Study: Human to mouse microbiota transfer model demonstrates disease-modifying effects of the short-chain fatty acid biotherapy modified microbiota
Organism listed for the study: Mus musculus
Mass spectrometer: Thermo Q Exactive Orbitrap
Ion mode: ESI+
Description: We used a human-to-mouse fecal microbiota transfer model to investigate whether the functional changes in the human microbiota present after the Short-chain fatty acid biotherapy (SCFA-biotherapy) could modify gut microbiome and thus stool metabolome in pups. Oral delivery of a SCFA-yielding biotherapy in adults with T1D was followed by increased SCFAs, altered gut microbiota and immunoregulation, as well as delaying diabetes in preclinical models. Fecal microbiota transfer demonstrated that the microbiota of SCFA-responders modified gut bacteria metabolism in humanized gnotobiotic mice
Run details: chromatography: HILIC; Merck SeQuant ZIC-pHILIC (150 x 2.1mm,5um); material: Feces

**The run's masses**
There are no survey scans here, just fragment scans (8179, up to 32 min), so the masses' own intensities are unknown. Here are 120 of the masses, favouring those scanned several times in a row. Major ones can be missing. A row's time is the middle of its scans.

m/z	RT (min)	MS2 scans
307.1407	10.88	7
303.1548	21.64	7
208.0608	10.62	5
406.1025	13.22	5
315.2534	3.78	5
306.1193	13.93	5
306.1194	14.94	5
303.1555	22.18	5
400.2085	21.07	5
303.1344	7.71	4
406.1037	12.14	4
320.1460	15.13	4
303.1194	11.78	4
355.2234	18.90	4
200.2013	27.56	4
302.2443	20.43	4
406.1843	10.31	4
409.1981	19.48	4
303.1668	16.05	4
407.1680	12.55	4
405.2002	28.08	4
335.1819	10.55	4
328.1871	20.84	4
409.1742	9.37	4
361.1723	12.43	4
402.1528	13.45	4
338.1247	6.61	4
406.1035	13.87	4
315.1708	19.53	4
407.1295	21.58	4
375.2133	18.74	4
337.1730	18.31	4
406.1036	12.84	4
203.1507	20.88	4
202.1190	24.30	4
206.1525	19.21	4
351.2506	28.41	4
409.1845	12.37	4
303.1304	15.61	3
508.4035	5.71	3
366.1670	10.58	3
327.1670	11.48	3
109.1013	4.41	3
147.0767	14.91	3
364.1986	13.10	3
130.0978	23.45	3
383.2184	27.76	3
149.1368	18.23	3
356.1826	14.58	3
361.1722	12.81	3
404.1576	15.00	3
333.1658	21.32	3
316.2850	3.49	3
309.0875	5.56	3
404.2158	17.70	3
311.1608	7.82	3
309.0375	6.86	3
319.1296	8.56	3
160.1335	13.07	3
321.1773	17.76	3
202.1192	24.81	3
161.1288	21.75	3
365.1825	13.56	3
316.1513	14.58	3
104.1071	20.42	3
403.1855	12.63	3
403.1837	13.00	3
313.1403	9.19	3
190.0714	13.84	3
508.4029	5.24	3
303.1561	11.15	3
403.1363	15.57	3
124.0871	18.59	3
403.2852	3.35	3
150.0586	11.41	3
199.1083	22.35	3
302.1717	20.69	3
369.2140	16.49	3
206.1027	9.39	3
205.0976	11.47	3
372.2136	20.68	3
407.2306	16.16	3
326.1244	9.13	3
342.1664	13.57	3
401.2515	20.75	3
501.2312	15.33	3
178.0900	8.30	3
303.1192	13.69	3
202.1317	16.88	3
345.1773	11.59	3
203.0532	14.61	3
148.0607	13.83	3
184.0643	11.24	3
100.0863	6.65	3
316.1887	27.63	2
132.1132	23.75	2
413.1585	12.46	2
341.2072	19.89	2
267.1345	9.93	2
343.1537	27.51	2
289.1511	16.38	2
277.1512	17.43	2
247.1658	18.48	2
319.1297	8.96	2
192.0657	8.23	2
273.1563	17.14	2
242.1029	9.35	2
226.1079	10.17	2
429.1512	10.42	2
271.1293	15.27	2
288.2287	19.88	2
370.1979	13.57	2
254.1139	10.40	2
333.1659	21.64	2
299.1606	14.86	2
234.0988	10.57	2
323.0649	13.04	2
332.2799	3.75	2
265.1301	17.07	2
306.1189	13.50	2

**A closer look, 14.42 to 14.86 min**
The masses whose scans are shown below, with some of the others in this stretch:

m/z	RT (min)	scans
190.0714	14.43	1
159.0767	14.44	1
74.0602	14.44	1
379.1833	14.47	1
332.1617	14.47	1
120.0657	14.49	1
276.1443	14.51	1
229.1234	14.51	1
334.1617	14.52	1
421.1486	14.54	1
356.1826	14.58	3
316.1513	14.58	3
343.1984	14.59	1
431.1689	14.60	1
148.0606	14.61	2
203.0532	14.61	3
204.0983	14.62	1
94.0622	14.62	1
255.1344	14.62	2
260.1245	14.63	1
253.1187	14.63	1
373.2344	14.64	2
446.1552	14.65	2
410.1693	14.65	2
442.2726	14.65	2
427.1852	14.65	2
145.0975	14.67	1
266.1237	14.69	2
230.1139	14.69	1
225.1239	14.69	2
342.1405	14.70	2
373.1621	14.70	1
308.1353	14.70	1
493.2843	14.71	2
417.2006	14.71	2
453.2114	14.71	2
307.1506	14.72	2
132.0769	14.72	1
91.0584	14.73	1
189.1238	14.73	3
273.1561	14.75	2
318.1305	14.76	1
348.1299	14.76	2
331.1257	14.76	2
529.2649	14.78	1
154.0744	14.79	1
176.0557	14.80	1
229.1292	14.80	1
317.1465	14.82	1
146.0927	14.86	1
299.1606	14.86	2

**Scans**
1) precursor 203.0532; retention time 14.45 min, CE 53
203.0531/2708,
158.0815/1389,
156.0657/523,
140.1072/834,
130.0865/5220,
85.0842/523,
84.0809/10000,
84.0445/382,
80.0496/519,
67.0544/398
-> Fragments with one fitting formula: 80.0496 C5H6N+. The spectrum may be mixed.

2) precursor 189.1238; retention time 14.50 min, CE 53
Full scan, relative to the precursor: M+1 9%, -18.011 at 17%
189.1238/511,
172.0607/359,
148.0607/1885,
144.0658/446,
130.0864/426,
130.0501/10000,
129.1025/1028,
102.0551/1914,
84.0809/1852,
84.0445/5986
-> Ion C8H17N2O3+, likely [M+H]+ of C8H16N2O3; structure open. (p = 0.79). Class: Carboxylic acids and derivatives.
Peak formulas, by exact mass: 84.0445 C4H6NO+; 84.0809 C5H10N+; 102.0551 C4H8NO2+; 129.1025 C6H13N2O+; 130.0501 C5H8NO3+; 130.0864 C6H12NO2+; 144.0658 C6H10NO3+; 189.1238 C8H17N2O3+ (precursor)
Chance of each structure for C8H16N2O3 [M+H]+: N-alpha-acetyllysine, CC(=O)NC(CCCCN)C(=O)O 0.22; none of these 0.78

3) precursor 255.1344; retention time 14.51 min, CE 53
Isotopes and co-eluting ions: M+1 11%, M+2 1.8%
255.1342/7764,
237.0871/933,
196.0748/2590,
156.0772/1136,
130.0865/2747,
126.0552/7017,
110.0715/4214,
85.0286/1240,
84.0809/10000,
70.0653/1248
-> Best ion formula, uncertain: C12H19N2O4+. (p = 0.61). Class: Carboxylic acids and derivatives.
Peak formulas, by exact mass: 70.0653 C4H8N+; 84.0809 C5H10N+; 85.0286 C4H5O2+; 126.0552 C6H8NO2+; 130.0865 C6H12NO2+; 255.1342 C12H19N2O4+ (precursor)
Chance of each structure for C12H18N2O4 [M+H]+: Pyridosine, Cc1cc(=O)c(O)cn1CCCCC(N)C(=O)O 0.20; Cc1c(O)c(=O)ccn1CCCCC(N)C(=O)O 0.03; none of these 0.77

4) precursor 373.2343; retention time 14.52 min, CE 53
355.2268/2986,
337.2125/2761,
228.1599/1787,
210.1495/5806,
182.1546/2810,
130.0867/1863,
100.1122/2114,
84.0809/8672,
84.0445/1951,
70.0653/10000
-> Ion C18H33N2O6+, likely [M+H]+ of C18H32N2O6; structure open. (p = 0.80) The spectrum may be mixed.
Peak formulas, by exact mass: 70.0653 C4H8N+; 84.0445 C4H6NO+; 84.0809 C5H10N+; 100.1122 C6H14N+; 130.0867 C6H12NO2+; 182.1546 C11H20NO+; 210.1495 C12H20NO2+; 228.1599 C12H22NO3+; 337.2125 C18H29N2O4+
Chance of each structure for C18H32N2O6 [M+H]+: O=C(O)CCCCC(=O)NCCCCCCNC(=O)CCCCC(=O)O 0.26; none of these 0.74

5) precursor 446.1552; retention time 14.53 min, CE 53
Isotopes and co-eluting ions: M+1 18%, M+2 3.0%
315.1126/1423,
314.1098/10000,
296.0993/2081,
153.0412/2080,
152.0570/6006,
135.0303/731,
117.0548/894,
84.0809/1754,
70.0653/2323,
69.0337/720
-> Fragments with one fitting formula: 135.0303 C5H3N4O+, 117.0548 C5H9O3+, 84.0809 C5H10N+, 70.0653 C4H8N+, 69.0337 C4H5O+. Commonly read as 84.0809 (lysine or pipecolate immonium), 70.0653 (proline immonium), though other structures fit.

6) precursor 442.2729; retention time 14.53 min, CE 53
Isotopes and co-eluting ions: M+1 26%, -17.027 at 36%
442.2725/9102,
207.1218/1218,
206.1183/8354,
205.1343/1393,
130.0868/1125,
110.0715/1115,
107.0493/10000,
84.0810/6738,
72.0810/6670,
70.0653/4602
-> Ion C25H36N3O4+, likely [M+H]+ of C25H35N3O4; structure open. (p = 0.92). Class: Phenols.
Peak formulas, by exact mass: 70.0653 C4H8N+; 72.0810 C4H10N+; 84.0810 C5H10N+; 107.0493 C7H7O+; 110.0715 C5H8N3+; 130.0868 C6H12NO2+; 205.1343 C12H17N2O+; 206.1183 C12H16NO2+; 442.2725 C25H36N3O4+ (precursor)
Chance of each structure for C25H35N3O4 [M+H]+: NCCCCN(CCCNC(=O)CCc1ccc(O)cc1)C(=O)CCc1ccc(O)cc1 (in silico) 0.17; O=C(CCc1ccc(O)cc1)NCCCCNCCCNC(=O)CCc1ccc(O)cc1 (in silico) 0.03; none of these 0.80

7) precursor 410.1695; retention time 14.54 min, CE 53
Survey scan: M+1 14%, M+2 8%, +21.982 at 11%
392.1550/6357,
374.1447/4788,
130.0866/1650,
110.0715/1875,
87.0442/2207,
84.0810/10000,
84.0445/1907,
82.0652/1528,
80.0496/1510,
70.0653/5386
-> Fragments with one fitting formula: 130.0866 C6H12NO2+, 110.0715 C5H8N3+, 87.0442 C4H7O2+, 84.0810 C5H10N+, 84.0445 C4H6NO+, 82.0652 C5H8N+, 80.0496 C5H6N+, 70.0653 C4H8N+. Commonly read as 110.0715 (histidine immonium), 84.0810 (lysine or pipecolate immonium), 84.0445 (glutamate or glutamine fragment), though other structures fit.

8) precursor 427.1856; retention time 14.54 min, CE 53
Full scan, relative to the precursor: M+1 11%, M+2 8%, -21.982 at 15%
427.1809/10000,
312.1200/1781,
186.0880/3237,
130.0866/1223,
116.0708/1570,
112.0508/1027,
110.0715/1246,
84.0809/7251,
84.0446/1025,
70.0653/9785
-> Fragments with one fitting formula: 130.0866 C6H12NO2+, 116.0708 C5H10NO2+, 112.0508 C4H6N3O+, 110.0715 C5H8N3+, 84.0809 C5H10N+, 84.0446 C4H6NO+, 70.0653 C4H8N+. Commonly read as 84.0809 (lysine or pipecolate immonium), 70.0653 (proline immonium), though other structures fit.

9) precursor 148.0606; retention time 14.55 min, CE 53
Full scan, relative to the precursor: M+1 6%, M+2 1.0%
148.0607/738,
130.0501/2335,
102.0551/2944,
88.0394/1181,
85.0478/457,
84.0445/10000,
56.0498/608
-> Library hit: glutamic acid; C5H9NO4; [M+H]+; NC(CCC(=O)O)C(=O)O. A positional isomer or stereoisomer could give the same spectrum.
Peak formulas, by exact mass: 56.0498 C3H6N+; 84.0445 C4H6NO+; 102.0551 C4H8NO2+; 130.0501 C5H8NO3+; 148.0607 C5H10NO4+ (precursor)

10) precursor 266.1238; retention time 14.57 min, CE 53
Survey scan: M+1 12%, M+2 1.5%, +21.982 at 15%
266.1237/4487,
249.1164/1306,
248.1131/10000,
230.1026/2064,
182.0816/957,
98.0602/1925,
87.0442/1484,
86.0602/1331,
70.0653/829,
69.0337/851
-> The ion is C10H20NO7+. (p = 1.00). Class: Carboxylic acids and derivatives.
Peak formulas, by exact mass: 69.0337 C4H5O+; 70.0653 C4H8N+; 86.0602 C4H8NO+; 87.0442 C4H7O2+; 98.0602 C5H8NO+; 182.0816 C9H12NO3+; 230.1026 C10H16NO5+; 248.1131 C10H18NO6+; 266.1237 C10H20NO7+ (precursor)

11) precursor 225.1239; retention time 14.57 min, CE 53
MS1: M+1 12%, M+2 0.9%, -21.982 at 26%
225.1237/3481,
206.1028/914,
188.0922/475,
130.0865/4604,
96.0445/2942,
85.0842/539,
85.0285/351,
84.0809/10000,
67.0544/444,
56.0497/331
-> The ion is C11H17N2O3+. (p = 1.00).
Peak formulas, by exact mass: 67.0544 C5H7+; 84.0809 C5H10N+; 96.0445 C5H6NO+; 130.0865 C6H12NO2+; 225.1237 C11H17N2O3+ (precursor)

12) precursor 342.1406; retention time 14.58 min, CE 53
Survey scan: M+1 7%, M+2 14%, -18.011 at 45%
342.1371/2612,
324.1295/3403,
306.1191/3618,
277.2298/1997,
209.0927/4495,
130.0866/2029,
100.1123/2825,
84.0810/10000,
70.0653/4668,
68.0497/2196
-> Ion C12H24NO10+, likely [M+H]+ of C12H23NO10; structure open. (p = 0.93).
Peak formulas, by exact mass: 68.0497 C4H6N+; 70.0653 C4H8N+; 84.0810 C5H10N+; 100.1123 C6H14N+; 130.0866 C6H12NO2+; 306.1191 C12H20NO8+; 324.1295 C12H22NO9+; 342.1371 C12H24NO10+ (precursor)

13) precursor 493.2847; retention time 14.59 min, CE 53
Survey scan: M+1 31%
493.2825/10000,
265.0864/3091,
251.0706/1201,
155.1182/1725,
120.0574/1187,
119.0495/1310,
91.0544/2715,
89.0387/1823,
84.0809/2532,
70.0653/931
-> Fragments with one fitting formula: 155.1182 C8H15N2O+, 91.0544 C7H7+, 89.0387 C7H5+, 84.0809 C5H10N+, 70.0653 C4H8N+. Commonly read as 91.0544 (benzyl or tropylium), 84.0809 (lysine or pipecolate immonium), 70.0653 (proline immonium), though other structures fit. Formula candidates: C25H41N4O4S+ 0.32.

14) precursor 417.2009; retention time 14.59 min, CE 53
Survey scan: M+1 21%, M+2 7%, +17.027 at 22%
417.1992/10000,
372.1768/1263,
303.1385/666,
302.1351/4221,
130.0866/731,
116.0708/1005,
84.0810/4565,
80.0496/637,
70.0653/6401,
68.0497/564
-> Fragments with one fitting formula: 130.0866 C6H12NO2+, 116.0708 C5H10NO2+, 84.0810 C5H10N+, 80.0496 C5H6N+, 70.0653 C4H8N+, 68.0497 C4H6N+. Commonly read as 84.0810 (lysine or pipecolate immonium), 70.0653 (proline immonium), though other structures fit.

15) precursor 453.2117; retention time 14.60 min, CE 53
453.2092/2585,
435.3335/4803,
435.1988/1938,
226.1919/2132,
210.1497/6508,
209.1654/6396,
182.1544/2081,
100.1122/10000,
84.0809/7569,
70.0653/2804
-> Fragments with one fitting formula: 100.1122 C6H14N+, 84.0809 C5H10N+, 70.0653 C4H8N+. Commonly read as 84.0809 (lysine or pipecolate immonium), 70.0653 (proline immonium), though other structures fit. Formula candidates: C17H34N4O8P+ 0.46. The spectrum may be mixed.

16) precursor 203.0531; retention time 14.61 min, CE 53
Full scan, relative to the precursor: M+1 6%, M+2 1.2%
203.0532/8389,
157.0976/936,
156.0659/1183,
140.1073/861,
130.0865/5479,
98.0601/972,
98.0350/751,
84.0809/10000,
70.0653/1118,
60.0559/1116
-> Fragments with one fitting formula: 98.0601 C5H8NO+, 98.0350 C3H4N3O+.

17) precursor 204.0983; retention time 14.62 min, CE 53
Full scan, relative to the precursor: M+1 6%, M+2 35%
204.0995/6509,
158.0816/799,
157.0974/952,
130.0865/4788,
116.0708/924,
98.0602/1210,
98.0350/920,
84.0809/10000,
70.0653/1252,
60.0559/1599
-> Best ion formula, uncertain: C7H14N3O4+. (p = 0.89).
Peak formulas, by exact mass: 70.0653 C4H8N+; 84.0809 C5H10N+; 98.0350 C3H4N3O+; 98.0602 C5H8NO+; 116.0708 C5H10NO2+; 130.0865 C6H12NO2+; 204.0995 C7H14N3O4+ (precursor)

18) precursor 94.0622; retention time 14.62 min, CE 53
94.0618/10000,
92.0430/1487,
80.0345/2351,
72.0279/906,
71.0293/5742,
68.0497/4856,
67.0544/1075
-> Unassigned.

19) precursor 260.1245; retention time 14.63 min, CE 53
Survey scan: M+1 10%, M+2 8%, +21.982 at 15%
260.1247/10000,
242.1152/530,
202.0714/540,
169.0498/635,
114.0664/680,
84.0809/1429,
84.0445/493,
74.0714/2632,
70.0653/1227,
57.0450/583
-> Best ion formula, uncertain: C10H18N3O5+. (p = 0.83).
Peak formulas, by exact mass: 57.0450 C2H5N2+; 70.0653 C4H8N+; 84.0445 C4H6NO+; 84.0809 C5H10N+; 114.0664 C4H8N3O+; 169.0498 C8H9O4+; 202.0714 C8H12NO5+; 260.1247 C10H18N3O5+ (precursor)

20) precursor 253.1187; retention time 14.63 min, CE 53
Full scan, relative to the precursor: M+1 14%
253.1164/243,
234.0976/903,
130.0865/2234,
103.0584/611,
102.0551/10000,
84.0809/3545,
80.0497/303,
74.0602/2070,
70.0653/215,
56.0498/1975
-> The ion is C12H17N2O4+. (p = 0.95). Class: Carboxylic acids and derivatives.
Peak formulas, by exact mass: 56.0498 C3H6N+; 74.0602 C3H8NO+; 84.0809 C5H10N+; 102.0551 C4H8NO2+; 130.0865 C6H12NO2+; 253.1164 C12H17N2O4+ (precursor)

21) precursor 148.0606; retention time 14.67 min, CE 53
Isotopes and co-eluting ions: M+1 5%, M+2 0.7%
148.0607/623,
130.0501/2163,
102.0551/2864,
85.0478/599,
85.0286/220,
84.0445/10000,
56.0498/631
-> Level 2: glutamic acid | C5H9NO4 | [M+H]+ | NC(CCC(=O)O)C(=O)O No standard was run, so an isomer is possible. Belongs to Organic acids and derivatives / Carboxylic acids and derivatives.
Peak formulas, by exact mass: 56.0498 C3H6N+; 84.0445 C4H6NO+; 85.0286 C4H5O2+; 102.0551 C4H8NO2+; 130.0501 C5H8NO3+; 148.0607 C5H10NO4+ (precursor)

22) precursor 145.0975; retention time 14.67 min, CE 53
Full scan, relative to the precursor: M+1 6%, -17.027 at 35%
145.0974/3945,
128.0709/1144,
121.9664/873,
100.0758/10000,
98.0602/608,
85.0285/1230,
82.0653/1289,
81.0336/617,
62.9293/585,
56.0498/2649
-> Ion C6H13N2O2+, likely [M+H]+ of C6H12N2O2; structure open. (p = 0.83).
Peak formulas, by exact mass: 56.0498 C3H6N+; 81.0336 C5H5O+; 82.0653 C5H8N+; 85.0285 C4H5O2+; 98.0602 C5H8NO+; 100.0758 C5H10NO+; 128.0709 C6H10NO2+; 145.0974 C6H13N2O2+ (precursor)

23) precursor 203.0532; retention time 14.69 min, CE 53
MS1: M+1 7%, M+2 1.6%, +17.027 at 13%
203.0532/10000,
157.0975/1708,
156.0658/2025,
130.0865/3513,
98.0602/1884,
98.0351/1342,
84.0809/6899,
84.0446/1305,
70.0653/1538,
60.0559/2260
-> Fragments with one fitting formula: 98.0602 C5H8NO+, 98.0351 C3H4N3O+, 84.0446 C4H6NO+. Commonly read as 84.0446 (glutamate or glutamine fragment), though other structures fit.

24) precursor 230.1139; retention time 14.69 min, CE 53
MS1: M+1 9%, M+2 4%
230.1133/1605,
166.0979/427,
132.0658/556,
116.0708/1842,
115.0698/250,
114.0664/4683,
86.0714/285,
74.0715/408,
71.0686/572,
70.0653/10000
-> Ion C9H16N3O4+, likely [M+H]+ of C9H15N3O4; structure open. (p = 0.97). Class: Carboxylic acids and derivatives.
Peak formulas, by exact mass: 70.0653 C4H8N+; 114.0664 C4H8N3O+; 116.0708 C5H10NO2+; 132.0658 C5H10NO3+; 166.0979 C8H12N3O+; 230.1133 C9H16N3O4+ (precursor)
Chance of each structure for C9H15N3O4 [M+H]+: H-Gly-Gly-Pro-OH, NCC(=O)NCC(=O)N1CCCC1C(=O)O 0.16; (2,5-dioxopyrrolidin-1-yl) (2S)-2,5-diaminopentanoate, NCCCC(N)C(=O)ON1C(=O)CCC1=O 0.04; none of these 0.80

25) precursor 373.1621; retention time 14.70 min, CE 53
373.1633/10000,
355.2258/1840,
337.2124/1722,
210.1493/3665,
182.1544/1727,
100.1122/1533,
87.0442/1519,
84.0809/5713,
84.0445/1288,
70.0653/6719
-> Fragments with one fitting formula: 100.1122 C6H14N+, 87.0442 C4H7O2+, 84.0809 C5H10N+, 84.0445 C4H6NO+, 70.0653 C4H8N+. Commonly read as 84.0809 (lysine or pipecolate immonium), 84.0445 (glutamate or glutamine fragment), 70.0653 (proline immonium), though other structures fit. The spectrum may be mixed.

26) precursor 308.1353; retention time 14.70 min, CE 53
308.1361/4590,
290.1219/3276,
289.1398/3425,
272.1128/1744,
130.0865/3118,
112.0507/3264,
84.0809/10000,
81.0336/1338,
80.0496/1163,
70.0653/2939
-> Ion C12H22NO8+, likely [M+H]+ of C12H21NO8; structure open. (p = 0.76) The spectrum may be mixed.
Peak formulas, by exact mass: 70.0653 C4H8N+; 80.0496 C5H6N+; 81.0336 C5H5O+; 84.0809 C5H10N+; 130.0865 C6H12NO2+; 272.1128 C12H18NO6+; 308.1361 C12H22NO8+ (precursor)

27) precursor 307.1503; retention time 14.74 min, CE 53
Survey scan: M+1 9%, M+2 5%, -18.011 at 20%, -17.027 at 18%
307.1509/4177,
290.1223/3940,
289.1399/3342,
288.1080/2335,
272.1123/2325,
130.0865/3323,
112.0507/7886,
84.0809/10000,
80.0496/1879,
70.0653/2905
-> Ion C12H23N2O7+, likely [M+H]+ of C12H22N2O7; structure open. (p = 0.78).
Peak formulas, by exact mass: 70.0653 C4H8N+; 80.0496 C5H6N+; 84.0809 C5H10N+; 130.0865 C6H12NO2+; 272.1123 C12H18NO6+; 289.1399 C12H21N2O6+; 307.1509 C12H23N2O7+ (precursor)

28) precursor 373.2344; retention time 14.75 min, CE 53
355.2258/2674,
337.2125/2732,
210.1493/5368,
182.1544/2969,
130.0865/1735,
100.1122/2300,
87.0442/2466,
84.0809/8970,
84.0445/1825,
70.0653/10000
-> Ion C18H33N2O6+, likely [M+H]+ of C18H32N2O6; structure open. (p = 0.79) The spectrum may be mixed.
Peak formulas, by exact mass: 70.0653 C4H8N+; 84.0445 C4H6NO+; 84.0809 C5H10N+; 87.0442 C4H7O2+; 100.1122 C6H14N+; 130.0865 C6H12NO2+; 182.1544 C11H20NO+; 210.1493 C12H20NO2+; 337.2125 C18H29N2O4+
Chance of each structure for C18H32N2O6 [M+H]+: O=C(O)CCCCC(=O)NCCCCCCNC(=O)CCCCC(=O)O 0.26; none of these 0.74

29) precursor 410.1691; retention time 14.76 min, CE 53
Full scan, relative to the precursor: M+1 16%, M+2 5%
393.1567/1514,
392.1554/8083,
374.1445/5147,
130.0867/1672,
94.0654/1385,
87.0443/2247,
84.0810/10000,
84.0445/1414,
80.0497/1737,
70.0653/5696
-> Fragments with one fitting formula: 130.0867 C6H12NO2+, 94.0654 C6H8N+, 87.0443 C4H7O2+, 84.0810 C5H10N+, 84.0445 C4H6NO+, 80.0497 C5H6N+, 70.0653 C4H8N+. Commonly read as 84.0810 (lysine or pipecolate immonium), 70.0653 (proline immonium), though other structures fit.

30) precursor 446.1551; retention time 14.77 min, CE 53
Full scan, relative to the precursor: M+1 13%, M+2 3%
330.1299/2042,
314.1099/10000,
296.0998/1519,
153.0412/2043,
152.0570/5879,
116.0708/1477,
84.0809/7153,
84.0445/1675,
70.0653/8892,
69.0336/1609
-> Fragments with one fitting formula: 116.0708 C5H10NO2+, 84.0809 C5H10N+, 84.0445 C4H6NO+, 70.0653 C4H8N+, 69.0336 C4H5O+. Commonly read as 84.0809 (lysine or pipecolate immonium), 84.0445 (glutamate or glutamine fragment), 70.0653 (proline immonium), though other structures fit.

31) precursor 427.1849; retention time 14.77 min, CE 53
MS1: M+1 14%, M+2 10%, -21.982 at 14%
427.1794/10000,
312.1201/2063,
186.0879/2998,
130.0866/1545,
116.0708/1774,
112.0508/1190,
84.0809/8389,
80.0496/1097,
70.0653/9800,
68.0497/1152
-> Fragments with one fitting formula: 130.0866 C6H12NO2+, 116.0708 C5H10NO2+, 112.0508 C4H6N3O+, 84.0809 C5H10N+, 80.0496 C5H6N+, 70.0653 C4H8N+, 68.0497 C4H6N+. Commonly read as 84.0809 (lysine or pipecolate immonium), 70.0653 (proline immonium), though other structures fit. Formula candidates: C19H23N8O4+ 0.37.

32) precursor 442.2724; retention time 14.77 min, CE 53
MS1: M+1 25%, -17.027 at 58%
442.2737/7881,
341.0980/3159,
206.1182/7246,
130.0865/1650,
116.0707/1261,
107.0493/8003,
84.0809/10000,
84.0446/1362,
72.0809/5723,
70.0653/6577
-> Formula candidates: C23H41NO5P+ 0.79; C25H36N3O4+ 0.18. Under C23H41NO5P+: fragment formulas: 206.1182 C12H16NO2+, 130.0865 C6H12NO2+, 116.0707 C5H10NO2+, 107.0493 C7H7O+, 84.0809 C5H10N+, 84.0446 C4H6NO+, 72.0809 C4H10N+, 70.0653 C4H8N+.

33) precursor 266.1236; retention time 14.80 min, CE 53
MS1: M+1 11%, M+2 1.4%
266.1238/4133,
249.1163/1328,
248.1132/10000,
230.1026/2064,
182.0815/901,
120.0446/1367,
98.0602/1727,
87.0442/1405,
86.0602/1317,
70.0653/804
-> The ion is C10H20NO7+. (p = 1.00). Class: Carboxylic acids and derivatives.
Peak formulas, by exact mass: 70.0653 C4H8N+; 86.0602 C4H8NO+; 87.0442 C4H7O2+; 98.0602 C5H8NO+; 120.0446 C7H6NO+; 182.0815 C9H12NO3+; 230.1026 C10H16NO5+; 248.1132 C10H18NO6+; 266.1238 C10H20NO7+ (precursor)

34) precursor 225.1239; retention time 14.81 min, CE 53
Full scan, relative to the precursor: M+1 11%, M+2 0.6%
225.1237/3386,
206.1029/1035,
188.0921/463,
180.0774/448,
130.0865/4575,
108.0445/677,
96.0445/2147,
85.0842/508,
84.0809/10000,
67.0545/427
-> The ion is C11H17N2O3+. (p = 1.00). Class: Carboxylic acids and derivatives.
Peak formulas, by exact mass: 67.0545 C5H7+; 84.0809 C5H10N+; 96.0445 C5H6NO+; 108.0445 C6H6NO+; 130.0865 C6H12NO2+; 225.1237 C11H17N2O3+ (precursor)

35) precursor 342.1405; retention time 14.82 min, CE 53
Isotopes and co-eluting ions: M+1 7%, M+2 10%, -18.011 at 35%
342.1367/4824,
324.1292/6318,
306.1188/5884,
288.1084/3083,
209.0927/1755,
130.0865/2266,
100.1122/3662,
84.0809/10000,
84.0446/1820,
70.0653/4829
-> Ion C12H24NO10+, likely [M+H]+ of C12H23NO10; structure open. (p = 0.93).
Peak formulas, by exact mass: 70.0653 C4H8N+; 84.0446 C4H6NO+; 84.0809 C5H10N+; 100.1122 C6H14N+; 130.0865 C6H12NO2+; 288.1084 C12H18NO7+; 306.1188 C12H20NO8+; 324.1292 C12H22NO9+; 342.1367 C12H24NO10+ (precursor)

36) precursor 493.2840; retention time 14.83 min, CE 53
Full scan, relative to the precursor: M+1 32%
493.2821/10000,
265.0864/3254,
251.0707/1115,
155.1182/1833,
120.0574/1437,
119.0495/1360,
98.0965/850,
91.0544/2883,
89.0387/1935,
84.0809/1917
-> Ion C28H37N4O4+, likely [M+H]+ of C28H36N4O4; structure open. (p = 0.95).
Peak formulas, by exact mass: 84.0809 C5H10N+; 89.0387 C7H5+; 91.0544 C7H7+; 98.0965 C6H12N+; 119.0495 C8H7O+; 120.0574 C8H8O+•; 155.1182 C8H15N2O+; 251.0707 C16H11O3+; 265.0864 C17H13O3+; 493.2821 C28H37N4O4+ (precursor)
Chance of each structure for C28H36N4O4 [M+H]+: O=C1C2c3cc(ccc3OC2c2ccc(O)cc2)C2CC(O)=NCCCN1CCCCNCCCN2 0.10; O=C1CC2NCCCNCCCCN(CCCN1)C(=O)C=Cc1ccc(O)c(c1)Oc1ccc2cc1 0.04; none of these 0.86

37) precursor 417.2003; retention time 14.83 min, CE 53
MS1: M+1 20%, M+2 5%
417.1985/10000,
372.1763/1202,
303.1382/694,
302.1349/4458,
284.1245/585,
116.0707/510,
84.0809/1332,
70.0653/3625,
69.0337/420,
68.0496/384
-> Fragments with one fitting formula: 116.0707 C5H10NO2+, 84.0809 C5H10N+, 70.0653 C4H8N+, 69.0337 C4H5O+, 68.0496 C4H6N+. Commonly read as 84.0809 (lysine or pipecolate immonium), 70.0653 (proline immonium), though other structures fit.

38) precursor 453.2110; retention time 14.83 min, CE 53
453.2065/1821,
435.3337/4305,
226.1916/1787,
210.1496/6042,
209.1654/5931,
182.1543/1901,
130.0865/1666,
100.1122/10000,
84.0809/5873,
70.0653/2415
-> Fragments with one fitting formula: 130.0865 C6H12NO2+, 100.1122 C6H14N+, 84.0809 C5H10N+, 70.0653 C4H8N+. Commonly read as 84.0809 (lysine or pipecolate immonium), 70.0653 (proline immonium), though other structures fit. The spectrum may be mixed.

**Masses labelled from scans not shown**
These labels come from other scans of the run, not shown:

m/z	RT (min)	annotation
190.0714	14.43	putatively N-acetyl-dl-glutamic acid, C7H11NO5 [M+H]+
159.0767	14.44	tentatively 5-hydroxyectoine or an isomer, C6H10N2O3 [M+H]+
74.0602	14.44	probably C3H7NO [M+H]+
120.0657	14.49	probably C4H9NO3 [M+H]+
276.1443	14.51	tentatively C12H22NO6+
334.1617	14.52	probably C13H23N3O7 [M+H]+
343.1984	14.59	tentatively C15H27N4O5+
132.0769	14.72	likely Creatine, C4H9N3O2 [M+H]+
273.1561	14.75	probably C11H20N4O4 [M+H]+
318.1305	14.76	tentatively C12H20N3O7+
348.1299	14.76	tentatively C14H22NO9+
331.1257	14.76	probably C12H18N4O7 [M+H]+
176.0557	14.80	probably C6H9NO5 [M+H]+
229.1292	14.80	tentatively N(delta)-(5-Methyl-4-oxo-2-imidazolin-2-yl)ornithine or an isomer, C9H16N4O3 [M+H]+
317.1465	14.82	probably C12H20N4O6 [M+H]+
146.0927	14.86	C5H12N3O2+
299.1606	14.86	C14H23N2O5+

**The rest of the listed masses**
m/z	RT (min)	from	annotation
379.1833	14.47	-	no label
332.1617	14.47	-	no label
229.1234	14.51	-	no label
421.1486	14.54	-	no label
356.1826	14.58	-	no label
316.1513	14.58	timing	probably [M+H-H2O]+ of the molecule that gives 334.1617 (C13H23N3O7)
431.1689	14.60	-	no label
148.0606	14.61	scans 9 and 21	putatively glutamic acid, C5H9NO4 [M+H]+
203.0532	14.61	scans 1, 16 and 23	no label
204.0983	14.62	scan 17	tentatively C7H14N3O4+
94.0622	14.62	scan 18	no label
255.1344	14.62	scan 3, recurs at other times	tentatively C12H19N2O4+ (perhaps background, or a peak's tail)
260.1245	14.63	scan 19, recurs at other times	tentatively C10H18N3O5+ (perhaps background, or a peak's tail)
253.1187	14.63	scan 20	C12H17N2O4+
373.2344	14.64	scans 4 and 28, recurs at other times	probably C18H32N2O6 [M+H]+ (the spectrum may be mixed) (perhaps background, or a peak's tail)
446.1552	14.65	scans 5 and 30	no label
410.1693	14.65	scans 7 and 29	no label
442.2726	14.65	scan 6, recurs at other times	probably C25H35N3O4 [M+H]+ (perhaps background, or a peak's tail)
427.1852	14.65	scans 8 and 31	no label
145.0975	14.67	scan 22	probably C6H12N2O2 [M+H]+
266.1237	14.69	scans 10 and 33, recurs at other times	C10H20NO7+ (perhaps background, or a peak's tail)
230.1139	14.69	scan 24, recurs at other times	probably C9H15N3O4 [M+H]+ (perhaps background, or a peak's tail)
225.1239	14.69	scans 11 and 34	C11H17N2O3+
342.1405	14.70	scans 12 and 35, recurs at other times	probably C12H23NO10 [M+H]+ (perhaps background, or a peak's tail)
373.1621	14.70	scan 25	no label
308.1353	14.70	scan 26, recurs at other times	probably C12H21NO8 [M+H]+ (the spectrum may be mixed) (perhaps background, or a peak's tail)
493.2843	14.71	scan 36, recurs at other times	probably C28H36N4O4 [M+H]+ (perhaps background, or a peak's tail)
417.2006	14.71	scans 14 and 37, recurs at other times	no label (perhaps background, or a peak's tail)
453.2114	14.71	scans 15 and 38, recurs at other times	no label (perhaps background, or a peak's tail)
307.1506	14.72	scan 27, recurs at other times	probably C12H22N2O7 [M+H]+ (perhaps background, or a peak's tail)
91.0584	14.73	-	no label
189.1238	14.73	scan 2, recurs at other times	probably C8H16N2O3 [M+H]+ (perhaps background, or a peak's tail)
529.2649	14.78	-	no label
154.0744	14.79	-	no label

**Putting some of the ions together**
- At 14.52 min, 2 masses probably come from one molecule, C13H23N3O7: 334.1617 [M+H]+ and 316.1513 [M+H-H2O]+.